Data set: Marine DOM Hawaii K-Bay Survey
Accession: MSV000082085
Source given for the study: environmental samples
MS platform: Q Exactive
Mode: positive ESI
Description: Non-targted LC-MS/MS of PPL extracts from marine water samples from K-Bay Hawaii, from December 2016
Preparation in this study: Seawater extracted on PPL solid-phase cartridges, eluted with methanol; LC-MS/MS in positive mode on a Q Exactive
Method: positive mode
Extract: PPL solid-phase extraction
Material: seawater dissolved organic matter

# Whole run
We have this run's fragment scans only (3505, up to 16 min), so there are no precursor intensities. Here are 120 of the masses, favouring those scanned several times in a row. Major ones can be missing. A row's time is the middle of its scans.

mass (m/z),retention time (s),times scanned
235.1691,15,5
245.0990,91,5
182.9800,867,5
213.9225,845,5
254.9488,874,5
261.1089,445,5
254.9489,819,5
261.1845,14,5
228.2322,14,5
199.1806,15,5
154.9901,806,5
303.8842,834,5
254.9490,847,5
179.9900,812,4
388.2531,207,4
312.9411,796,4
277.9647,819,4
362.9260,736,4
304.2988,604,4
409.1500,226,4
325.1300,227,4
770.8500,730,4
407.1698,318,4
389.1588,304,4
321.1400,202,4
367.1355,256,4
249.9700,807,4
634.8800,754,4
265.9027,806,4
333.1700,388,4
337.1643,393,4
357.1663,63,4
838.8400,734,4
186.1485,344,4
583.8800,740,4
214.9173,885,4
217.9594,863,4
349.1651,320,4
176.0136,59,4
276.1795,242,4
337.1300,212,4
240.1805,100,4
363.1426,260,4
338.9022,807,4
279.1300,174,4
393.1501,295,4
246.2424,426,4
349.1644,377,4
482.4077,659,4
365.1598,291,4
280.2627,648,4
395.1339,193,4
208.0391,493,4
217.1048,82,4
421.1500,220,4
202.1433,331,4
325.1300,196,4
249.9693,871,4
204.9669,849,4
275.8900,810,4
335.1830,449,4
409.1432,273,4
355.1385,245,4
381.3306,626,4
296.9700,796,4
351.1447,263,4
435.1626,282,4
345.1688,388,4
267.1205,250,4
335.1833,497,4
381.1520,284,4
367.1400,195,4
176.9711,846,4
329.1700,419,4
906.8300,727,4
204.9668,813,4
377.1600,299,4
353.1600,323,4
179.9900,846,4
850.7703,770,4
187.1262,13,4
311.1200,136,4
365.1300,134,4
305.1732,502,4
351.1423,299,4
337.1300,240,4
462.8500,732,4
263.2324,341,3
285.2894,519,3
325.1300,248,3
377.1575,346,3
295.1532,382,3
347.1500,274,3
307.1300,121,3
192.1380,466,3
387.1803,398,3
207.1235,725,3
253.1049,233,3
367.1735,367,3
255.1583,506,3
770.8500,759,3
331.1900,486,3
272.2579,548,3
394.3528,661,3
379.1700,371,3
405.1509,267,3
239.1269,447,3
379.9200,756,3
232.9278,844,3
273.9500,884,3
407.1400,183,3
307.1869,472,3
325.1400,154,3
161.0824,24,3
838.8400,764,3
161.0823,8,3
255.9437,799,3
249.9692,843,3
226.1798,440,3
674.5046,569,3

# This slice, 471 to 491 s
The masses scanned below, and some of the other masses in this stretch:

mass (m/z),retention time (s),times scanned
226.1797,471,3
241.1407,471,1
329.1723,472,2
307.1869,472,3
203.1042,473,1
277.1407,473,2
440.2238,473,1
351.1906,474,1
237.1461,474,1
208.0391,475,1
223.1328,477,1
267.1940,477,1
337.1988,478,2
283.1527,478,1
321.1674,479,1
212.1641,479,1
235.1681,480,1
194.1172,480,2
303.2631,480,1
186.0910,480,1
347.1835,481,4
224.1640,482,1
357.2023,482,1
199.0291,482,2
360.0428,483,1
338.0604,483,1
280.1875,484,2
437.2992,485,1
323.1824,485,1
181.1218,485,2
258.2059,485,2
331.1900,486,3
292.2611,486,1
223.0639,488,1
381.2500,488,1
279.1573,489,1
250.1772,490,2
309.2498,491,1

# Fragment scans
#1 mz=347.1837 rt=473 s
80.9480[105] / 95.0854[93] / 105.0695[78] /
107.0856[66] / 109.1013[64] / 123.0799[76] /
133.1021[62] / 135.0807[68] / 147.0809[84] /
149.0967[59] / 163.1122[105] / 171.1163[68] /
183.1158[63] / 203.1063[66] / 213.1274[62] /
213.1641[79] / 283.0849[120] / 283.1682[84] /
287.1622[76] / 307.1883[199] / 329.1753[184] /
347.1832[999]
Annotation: Ion formula probably C20H27O5+.
Peaks:
- 95.0854: C7H11+
- 105.0695: C8H9+
- 107.0856: C8H11+
- 109.1013: C8H13+
- 123.0799: C8H11O+
- 133.1021: C10H13+
- 135.0807: C9H11O+
- 147.0809: C10H11O+
- 149.0967: C10H13O+
- 163.1122: C11H15O+
- 171.1163: C13H15+
- 183.1158: C14H15+
- 203.1063: C13H15O2+
- 213.1274: C15H17O+
- 213.1641: C16H21+
- 283.1682: C19H23O2+ (CH2O2 + H2O lost)
- 287.1622: C18H23O3+ (C2H4O2 lost)
- 329.1753: C20H25O4+ (H2O lost)
- 347.1832: precursor

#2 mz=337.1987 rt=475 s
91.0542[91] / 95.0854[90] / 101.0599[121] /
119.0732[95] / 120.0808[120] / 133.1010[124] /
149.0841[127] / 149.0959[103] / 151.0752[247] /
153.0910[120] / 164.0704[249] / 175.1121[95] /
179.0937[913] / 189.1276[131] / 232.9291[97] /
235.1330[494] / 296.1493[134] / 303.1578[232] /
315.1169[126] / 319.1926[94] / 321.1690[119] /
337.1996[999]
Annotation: Low-mass fragments fit 133.1010 C10H13+, 120.0808 C8H10N+, 95.0854 C7H11+, 91.0542 C7H7+.

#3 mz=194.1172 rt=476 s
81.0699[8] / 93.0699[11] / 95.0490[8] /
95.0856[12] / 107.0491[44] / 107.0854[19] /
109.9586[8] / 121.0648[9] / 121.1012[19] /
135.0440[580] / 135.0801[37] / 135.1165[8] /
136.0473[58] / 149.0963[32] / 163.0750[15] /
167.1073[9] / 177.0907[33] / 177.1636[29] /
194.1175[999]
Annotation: The ion is C11H16NO2+.
Peaks:
- 107.0491: C7H7O+ (C4H9NO lost)
- 135.0440: C8H7O2+ (C3H9N lost)
- 135.0801: C9H11O+ (C2H5NO lost)
- 149.0963: C10H13O+ (CH3NO lost)
- 177.0907: C11H13O2+ (NH3 lost)
- 194.1175: precursor

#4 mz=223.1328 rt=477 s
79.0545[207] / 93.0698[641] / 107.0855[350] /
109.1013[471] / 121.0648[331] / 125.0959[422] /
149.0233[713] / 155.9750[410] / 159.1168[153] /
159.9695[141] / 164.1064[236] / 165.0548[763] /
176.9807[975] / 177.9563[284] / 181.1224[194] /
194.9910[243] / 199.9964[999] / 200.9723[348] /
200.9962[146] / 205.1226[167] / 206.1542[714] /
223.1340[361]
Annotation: Likely formula C13H18O3 ([M+H]+, ion C13H19O3+). Much of the strong signal is not assigned to this ion.

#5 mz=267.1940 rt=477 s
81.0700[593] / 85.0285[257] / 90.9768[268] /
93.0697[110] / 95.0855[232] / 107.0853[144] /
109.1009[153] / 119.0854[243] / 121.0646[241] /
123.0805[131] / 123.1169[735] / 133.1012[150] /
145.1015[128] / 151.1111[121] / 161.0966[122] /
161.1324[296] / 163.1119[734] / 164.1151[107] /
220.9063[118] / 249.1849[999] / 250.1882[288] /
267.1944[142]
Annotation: Ion formula probably C16H27O3+.
Peaks:
- 81.0700: C6H9+
- 85.0285: C4H5O2+
- 93.0697: C7H9+
- 95.0855: C7H11+
- 107.0853: C8H11+
- 109.1009: C8H13+
- 119.0854: C9H11+
- 121.0646: C8H9O+
- 123.0805: C8H11O+
- 123.1169: C9H15+
- 133.1012: C10H13+
- 145.1015: C11H13+
- 151.1111: C10H15O+
- 161.1324: C12H17+
- 163.1119: C11H15O+
- 249.1849: C16H25O2+ (H2O lost)
- 267.1944: precursor

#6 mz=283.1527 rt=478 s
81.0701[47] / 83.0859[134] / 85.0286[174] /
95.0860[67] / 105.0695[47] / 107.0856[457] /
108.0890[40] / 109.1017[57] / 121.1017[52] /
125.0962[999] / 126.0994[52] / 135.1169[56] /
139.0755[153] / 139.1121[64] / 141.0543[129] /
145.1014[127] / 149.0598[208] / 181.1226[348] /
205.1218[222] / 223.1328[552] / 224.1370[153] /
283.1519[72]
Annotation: Likely formula C15H22O5 ([M+H]+, ion C15H23O5+).
Peaks:
- 81.0701: C6H9+
- 83.0859: C6H11+
- 85.0286: C4H5O2+
- 95.0860: C7H11+
- 105.0695: C8H9+
- 107.0856: C8H11+
- 109.1017: C8H13+
- 121.1017: C9H13+
- 125.0962: C8H13O+
- 135.1169: C10H15+
- 139.0755: C8H11O2+
- 139.1121: C9H15O+
- 141.0543: C7H9O3+
- 145.1014: C11H13+
- 149.0598: C9H9O2+
- 181.1226: C11H17O2+
- 205.1218: C13H17O2+ (C2H6O3 lost)
- 223.1328: C13H19O3+ (C2H4O2 lost)
- 283.1519: precursor

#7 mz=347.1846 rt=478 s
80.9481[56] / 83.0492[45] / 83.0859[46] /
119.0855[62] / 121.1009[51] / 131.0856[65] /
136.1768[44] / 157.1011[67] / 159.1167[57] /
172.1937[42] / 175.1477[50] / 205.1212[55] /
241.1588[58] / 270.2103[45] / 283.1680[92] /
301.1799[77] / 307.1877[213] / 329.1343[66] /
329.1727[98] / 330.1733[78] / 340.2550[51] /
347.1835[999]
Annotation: The ion is C20H27O5+.
Peaks:
- 83.0492: C5H7O+
- 83.0859: C6H11+
- 119.0855: C9H11+
- 121.1009: C9H13+
- 131.0856: C10H11+
- 157.1011: C12H13+
- 159.1167: C12H15+
- 175.1477: C13H19+
- 205.1212: C13H17O2+
- 241.1588: C17H21O+
- 283.1680: C19H23O2+ (CH2O2 + H2O lost)
- 301.1799: C19H25O3+ (CH2O2 lost)
- 329.1727: C20H25O4+ (H2O lost)
- 347.1835: precursor

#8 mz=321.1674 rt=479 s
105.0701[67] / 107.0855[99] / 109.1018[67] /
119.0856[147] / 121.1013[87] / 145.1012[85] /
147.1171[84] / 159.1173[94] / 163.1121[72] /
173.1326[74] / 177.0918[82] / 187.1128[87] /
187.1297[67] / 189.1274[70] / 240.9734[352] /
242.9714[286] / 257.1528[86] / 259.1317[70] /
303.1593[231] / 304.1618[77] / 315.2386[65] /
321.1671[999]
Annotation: Ion formula probably C18H25O5+. This scan alone may not settle the call.
Peaks:
- 105.0701: C8H9+
- 107.0855: C8H11+
- 109.1018: C8H13+
- 119.0856: C9H11+
- 121.1013: C9H13+
- 145.1012: C11H13+
- 147.1171: C11H15+
- 159.1173: C12H15+
- 163.1121: C11H15O+
- 173.1326: C13H17+
- 177.0918: C11H13O2+
- 187.1128: C13H15O+
- 189.1274: C13H17O+
- 257.1528: C17H21O2+ (CH2O2 + H2O lost)
- 259.1317: C16H19O3+ (C2H6O2 lost)
- 303.1593: C18H23O4+ (H2O lost)
- 321.1671: precursor

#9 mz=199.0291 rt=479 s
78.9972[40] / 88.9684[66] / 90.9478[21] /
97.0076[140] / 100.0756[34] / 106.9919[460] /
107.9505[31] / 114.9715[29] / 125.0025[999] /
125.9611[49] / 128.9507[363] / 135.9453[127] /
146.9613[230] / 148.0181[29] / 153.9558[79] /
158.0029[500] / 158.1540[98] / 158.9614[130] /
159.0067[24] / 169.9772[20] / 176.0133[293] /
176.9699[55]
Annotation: Likely iron adduct ion: FeC7H13NO2+. This scan alone may not settle the call.

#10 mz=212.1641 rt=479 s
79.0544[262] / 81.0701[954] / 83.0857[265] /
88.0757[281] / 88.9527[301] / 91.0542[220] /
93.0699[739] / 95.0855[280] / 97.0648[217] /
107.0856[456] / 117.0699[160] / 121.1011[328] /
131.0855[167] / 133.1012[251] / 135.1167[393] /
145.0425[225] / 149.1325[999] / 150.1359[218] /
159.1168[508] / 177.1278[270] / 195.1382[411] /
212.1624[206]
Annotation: Likely formula C12H21NO2 ([M+H]+, ion C12H22NO2+).
Peaks:
- 79.0544: C6H7+
- 81.0701: C6H9+
- 83.0857: C6H11+
- 88.0757: C4H10NO+
- 91.0542: C7H7+
- 93.0699: C7H9+
- 95.0855: C7H11+
- 97.0648: C6H9O+
- 107.0856: C8H11+
- 117.0699: C9H9+
- 121.1011: C9H13+ (C3H9NO2 lost)
- 131.0855: C10H11+
- 133.1012: C10H13+
- 135.1167: C10H15+ (C2H7NO2 lost)
- 149.1325: C11H17+ (CH5NO2 lost)
- 159.1168: C12H15+ (2 H2O + NH3 lost)
- 177.1278: C12H17O+ (H2O + NH3 lost)
- 195.1382: C12H19O2+ (NH3 lost)
- 212.1624: precursor

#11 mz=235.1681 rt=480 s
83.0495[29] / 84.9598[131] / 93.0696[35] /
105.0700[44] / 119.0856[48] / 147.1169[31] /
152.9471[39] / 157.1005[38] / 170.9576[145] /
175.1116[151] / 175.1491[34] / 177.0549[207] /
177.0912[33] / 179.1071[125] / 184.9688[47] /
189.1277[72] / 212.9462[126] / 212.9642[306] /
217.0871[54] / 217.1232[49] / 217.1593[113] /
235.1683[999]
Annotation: Ion formula probably C15H23O2+.

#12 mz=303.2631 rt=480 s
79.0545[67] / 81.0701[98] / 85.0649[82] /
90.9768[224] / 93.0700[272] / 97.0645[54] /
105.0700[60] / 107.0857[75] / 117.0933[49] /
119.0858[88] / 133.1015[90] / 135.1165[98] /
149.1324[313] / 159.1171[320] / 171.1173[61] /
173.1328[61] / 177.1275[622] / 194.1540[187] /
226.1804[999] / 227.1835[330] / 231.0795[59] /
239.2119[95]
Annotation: Low-mass fragments fit 93.0700 C7H9+, 81.0701 C6H9+, 79.0545 C6H7+.

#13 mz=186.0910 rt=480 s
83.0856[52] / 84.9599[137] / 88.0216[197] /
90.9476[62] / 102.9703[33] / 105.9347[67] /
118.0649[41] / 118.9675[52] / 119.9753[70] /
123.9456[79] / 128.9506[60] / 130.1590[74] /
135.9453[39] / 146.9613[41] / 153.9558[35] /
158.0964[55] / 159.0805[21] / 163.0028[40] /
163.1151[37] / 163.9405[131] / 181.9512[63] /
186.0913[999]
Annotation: Ion formula probably C12H12NO+. Another ion of the same compound would help confirm this.

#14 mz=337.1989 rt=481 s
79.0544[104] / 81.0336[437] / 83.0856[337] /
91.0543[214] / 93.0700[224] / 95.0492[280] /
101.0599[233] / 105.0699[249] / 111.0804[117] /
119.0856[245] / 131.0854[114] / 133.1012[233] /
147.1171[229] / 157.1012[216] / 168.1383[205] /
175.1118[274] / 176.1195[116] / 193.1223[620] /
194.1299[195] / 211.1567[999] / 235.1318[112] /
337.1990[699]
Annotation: Ion formula probably C19H29O5+. This scan alone may not settle the call.
Peaks:
- 79.0544: C6H7+
- 81.0336: C5H5O+
- 83.0856: C6H11+
- 91.0543: C7H7+
- 93.0700: C7H9+
- 95.0492: C6H7O+
- 101.0599: C5H9O2+
- 105.0699: C8H9+
- 111.0804: C7H11O+
- 119.0856: C9H11+
- 131.0854: C10H11+
- 133.1012: C10H13+
- 147.1171: C11H15+
- 157.1012: C12H13+
- 175.1118: C12H15O+
- 176.1195: C12H16O+•
- 193.1223: C12H17O2+
- 194.1299: C12H18O2+•
- 235.1318: C14H19O3+
- 337.1990: precursor

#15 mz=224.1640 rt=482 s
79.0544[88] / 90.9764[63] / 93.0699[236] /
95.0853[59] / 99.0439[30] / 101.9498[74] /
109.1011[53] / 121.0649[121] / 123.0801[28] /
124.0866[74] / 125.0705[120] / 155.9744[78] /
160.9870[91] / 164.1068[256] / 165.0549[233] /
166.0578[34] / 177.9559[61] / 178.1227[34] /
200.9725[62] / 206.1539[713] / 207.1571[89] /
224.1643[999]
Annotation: Likely formula C13H21NO2 ([M+H]+, ion C13H22NO2+).
Peaks:
- 79.0544: C6H7+
- 93.0699: C7H9+
- 95.0853: C7H11+
- 99.0439: C5H7O2+
- 109.1011: C8H13+
- 121.0649: C8H9O+
- 164.1068: C10H14NO+ (C3H8O lost)
- 178.1227: C11H16NO+ (C2H6O lost)
- 206.1539: C13H20NO+ (H2O lost)
- 224.1643: precursor

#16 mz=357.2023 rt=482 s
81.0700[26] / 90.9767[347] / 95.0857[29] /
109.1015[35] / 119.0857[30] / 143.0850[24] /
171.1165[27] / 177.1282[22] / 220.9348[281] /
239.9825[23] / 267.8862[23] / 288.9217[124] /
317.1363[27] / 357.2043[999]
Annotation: The ion is C20H30NaO4+. Another ion of the same compound would help confirm this.

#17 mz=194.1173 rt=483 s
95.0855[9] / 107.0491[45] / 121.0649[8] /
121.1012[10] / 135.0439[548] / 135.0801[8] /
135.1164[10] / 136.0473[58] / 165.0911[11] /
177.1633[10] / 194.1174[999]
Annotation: The ion is C11H16NO2+.
Peaks:
- 107.0491: C7H7O+ (C4H9NO lost)
- 135.0439: C8H7O2+ (C3H9N lost)
- 194.1174: precursor

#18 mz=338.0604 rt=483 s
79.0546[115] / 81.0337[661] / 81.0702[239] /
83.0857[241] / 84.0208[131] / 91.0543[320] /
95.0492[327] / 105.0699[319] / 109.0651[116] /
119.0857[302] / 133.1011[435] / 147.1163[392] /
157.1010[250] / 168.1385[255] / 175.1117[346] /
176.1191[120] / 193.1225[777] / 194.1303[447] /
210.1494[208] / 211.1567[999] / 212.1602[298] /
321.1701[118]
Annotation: Low-mass fragments fit 133.1011 C10H13+, 119.0857 C9H11+, 105.0699 C8H9+, 91.0543 C7H7+, 83.0857 C6H11+, 81.0702 C6H9+, 79.0546 C6H7+.

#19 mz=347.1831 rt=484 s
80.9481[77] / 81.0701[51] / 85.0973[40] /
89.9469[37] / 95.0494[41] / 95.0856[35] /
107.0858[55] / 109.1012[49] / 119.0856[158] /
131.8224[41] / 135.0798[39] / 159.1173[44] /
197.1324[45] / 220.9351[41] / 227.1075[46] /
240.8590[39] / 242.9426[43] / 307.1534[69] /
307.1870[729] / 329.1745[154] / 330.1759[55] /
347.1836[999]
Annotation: The ion is C20H27O5+. This scan alone may not settle the call.

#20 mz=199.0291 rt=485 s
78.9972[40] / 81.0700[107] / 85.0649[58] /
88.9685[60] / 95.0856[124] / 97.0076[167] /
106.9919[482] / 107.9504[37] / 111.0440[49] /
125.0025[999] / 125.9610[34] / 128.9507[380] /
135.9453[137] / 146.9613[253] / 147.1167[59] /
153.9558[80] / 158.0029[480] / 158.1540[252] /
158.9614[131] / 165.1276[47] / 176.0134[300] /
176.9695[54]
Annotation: Likely iron adduct ion: FeC7H13NO2+. This scan alone may not settle the call.

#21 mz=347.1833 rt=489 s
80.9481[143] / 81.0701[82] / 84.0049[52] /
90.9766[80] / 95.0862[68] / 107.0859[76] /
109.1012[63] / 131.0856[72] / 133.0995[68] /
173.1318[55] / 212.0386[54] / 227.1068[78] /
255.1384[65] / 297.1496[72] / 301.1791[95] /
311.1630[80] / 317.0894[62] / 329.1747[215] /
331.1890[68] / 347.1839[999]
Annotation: Ion formula probably C20H27O5+.
Peaks:
- 81.0701: C6H9+
- 95.0862: C7H11+
- 107.0859: C8H11+
- 109.1012: C8H13+
- 131.0856: C10H11+
- 173.1318: C13H17+
- 227.1068: C15H15O2+
- 255.1384: C17H19O2+ (C3H8O3 lost)
- 297.1496: C19H21O3+
- 301.1791: C19H25O3+ (CH2O2 lost)
- 311.1630: C20H23O3+ (2 H2O lost)
- 329.1747: C20H25O4+ (H2O lost)
- 347.1839: precursor

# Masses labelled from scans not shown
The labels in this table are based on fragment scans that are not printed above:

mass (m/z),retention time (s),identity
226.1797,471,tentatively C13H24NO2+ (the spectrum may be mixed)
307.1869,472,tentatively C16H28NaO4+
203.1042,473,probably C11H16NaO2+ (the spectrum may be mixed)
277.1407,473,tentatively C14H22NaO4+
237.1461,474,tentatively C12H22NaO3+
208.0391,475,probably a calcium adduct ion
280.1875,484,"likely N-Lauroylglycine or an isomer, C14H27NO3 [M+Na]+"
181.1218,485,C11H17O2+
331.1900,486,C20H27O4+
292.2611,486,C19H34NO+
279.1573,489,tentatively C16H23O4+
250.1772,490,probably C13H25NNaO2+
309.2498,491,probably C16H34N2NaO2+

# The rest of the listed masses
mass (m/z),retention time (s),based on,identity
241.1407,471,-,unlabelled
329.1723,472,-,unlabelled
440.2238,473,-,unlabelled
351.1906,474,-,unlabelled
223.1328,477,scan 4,probably C13H18O3 [M+H]+ (the spectrum may be mixed)
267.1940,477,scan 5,tentatively C16H27O3+
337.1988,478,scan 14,tentatively C19H29O5+
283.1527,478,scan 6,probably C15H22O5 [M+H]+
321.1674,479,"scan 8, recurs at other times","tentatively C18H25O5+ (perhaps background, or a peak's tail)"
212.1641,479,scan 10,probably C12H21NO2 [M+H]+
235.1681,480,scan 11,tentatively C15H23O2+
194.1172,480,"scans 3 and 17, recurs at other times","C11H16NO2+ (perhaps background, or a peak's tail)"
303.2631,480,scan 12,unlabelled
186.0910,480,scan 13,tentatively C12H12NO+
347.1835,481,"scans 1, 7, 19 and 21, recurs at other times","tentatively C20H27O5+ (perhaps background, or a peak's tail)"
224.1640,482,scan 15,probably C13H21NO2 [M+H]+
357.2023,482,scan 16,probably C20H30NaO4+
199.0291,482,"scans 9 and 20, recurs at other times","probably an iron adduct ion (perhaps background, or a peak's tail)"
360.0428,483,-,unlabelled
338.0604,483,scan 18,unlabelled
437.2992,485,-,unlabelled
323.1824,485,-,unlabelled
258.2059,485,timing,probably [M+H]+ of the molecule that gives 280.1875 (likely N-Lauroylglycine or an isomer)
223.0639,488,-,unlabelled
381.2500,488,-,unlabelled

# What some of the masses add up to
- At 484 s, 2 masses probably come from one molecule, likely N-Lauroylglycine or an isomer (C14H27NO3): 280.1875 [M+Na]+ and 258.2059 [M+H]+.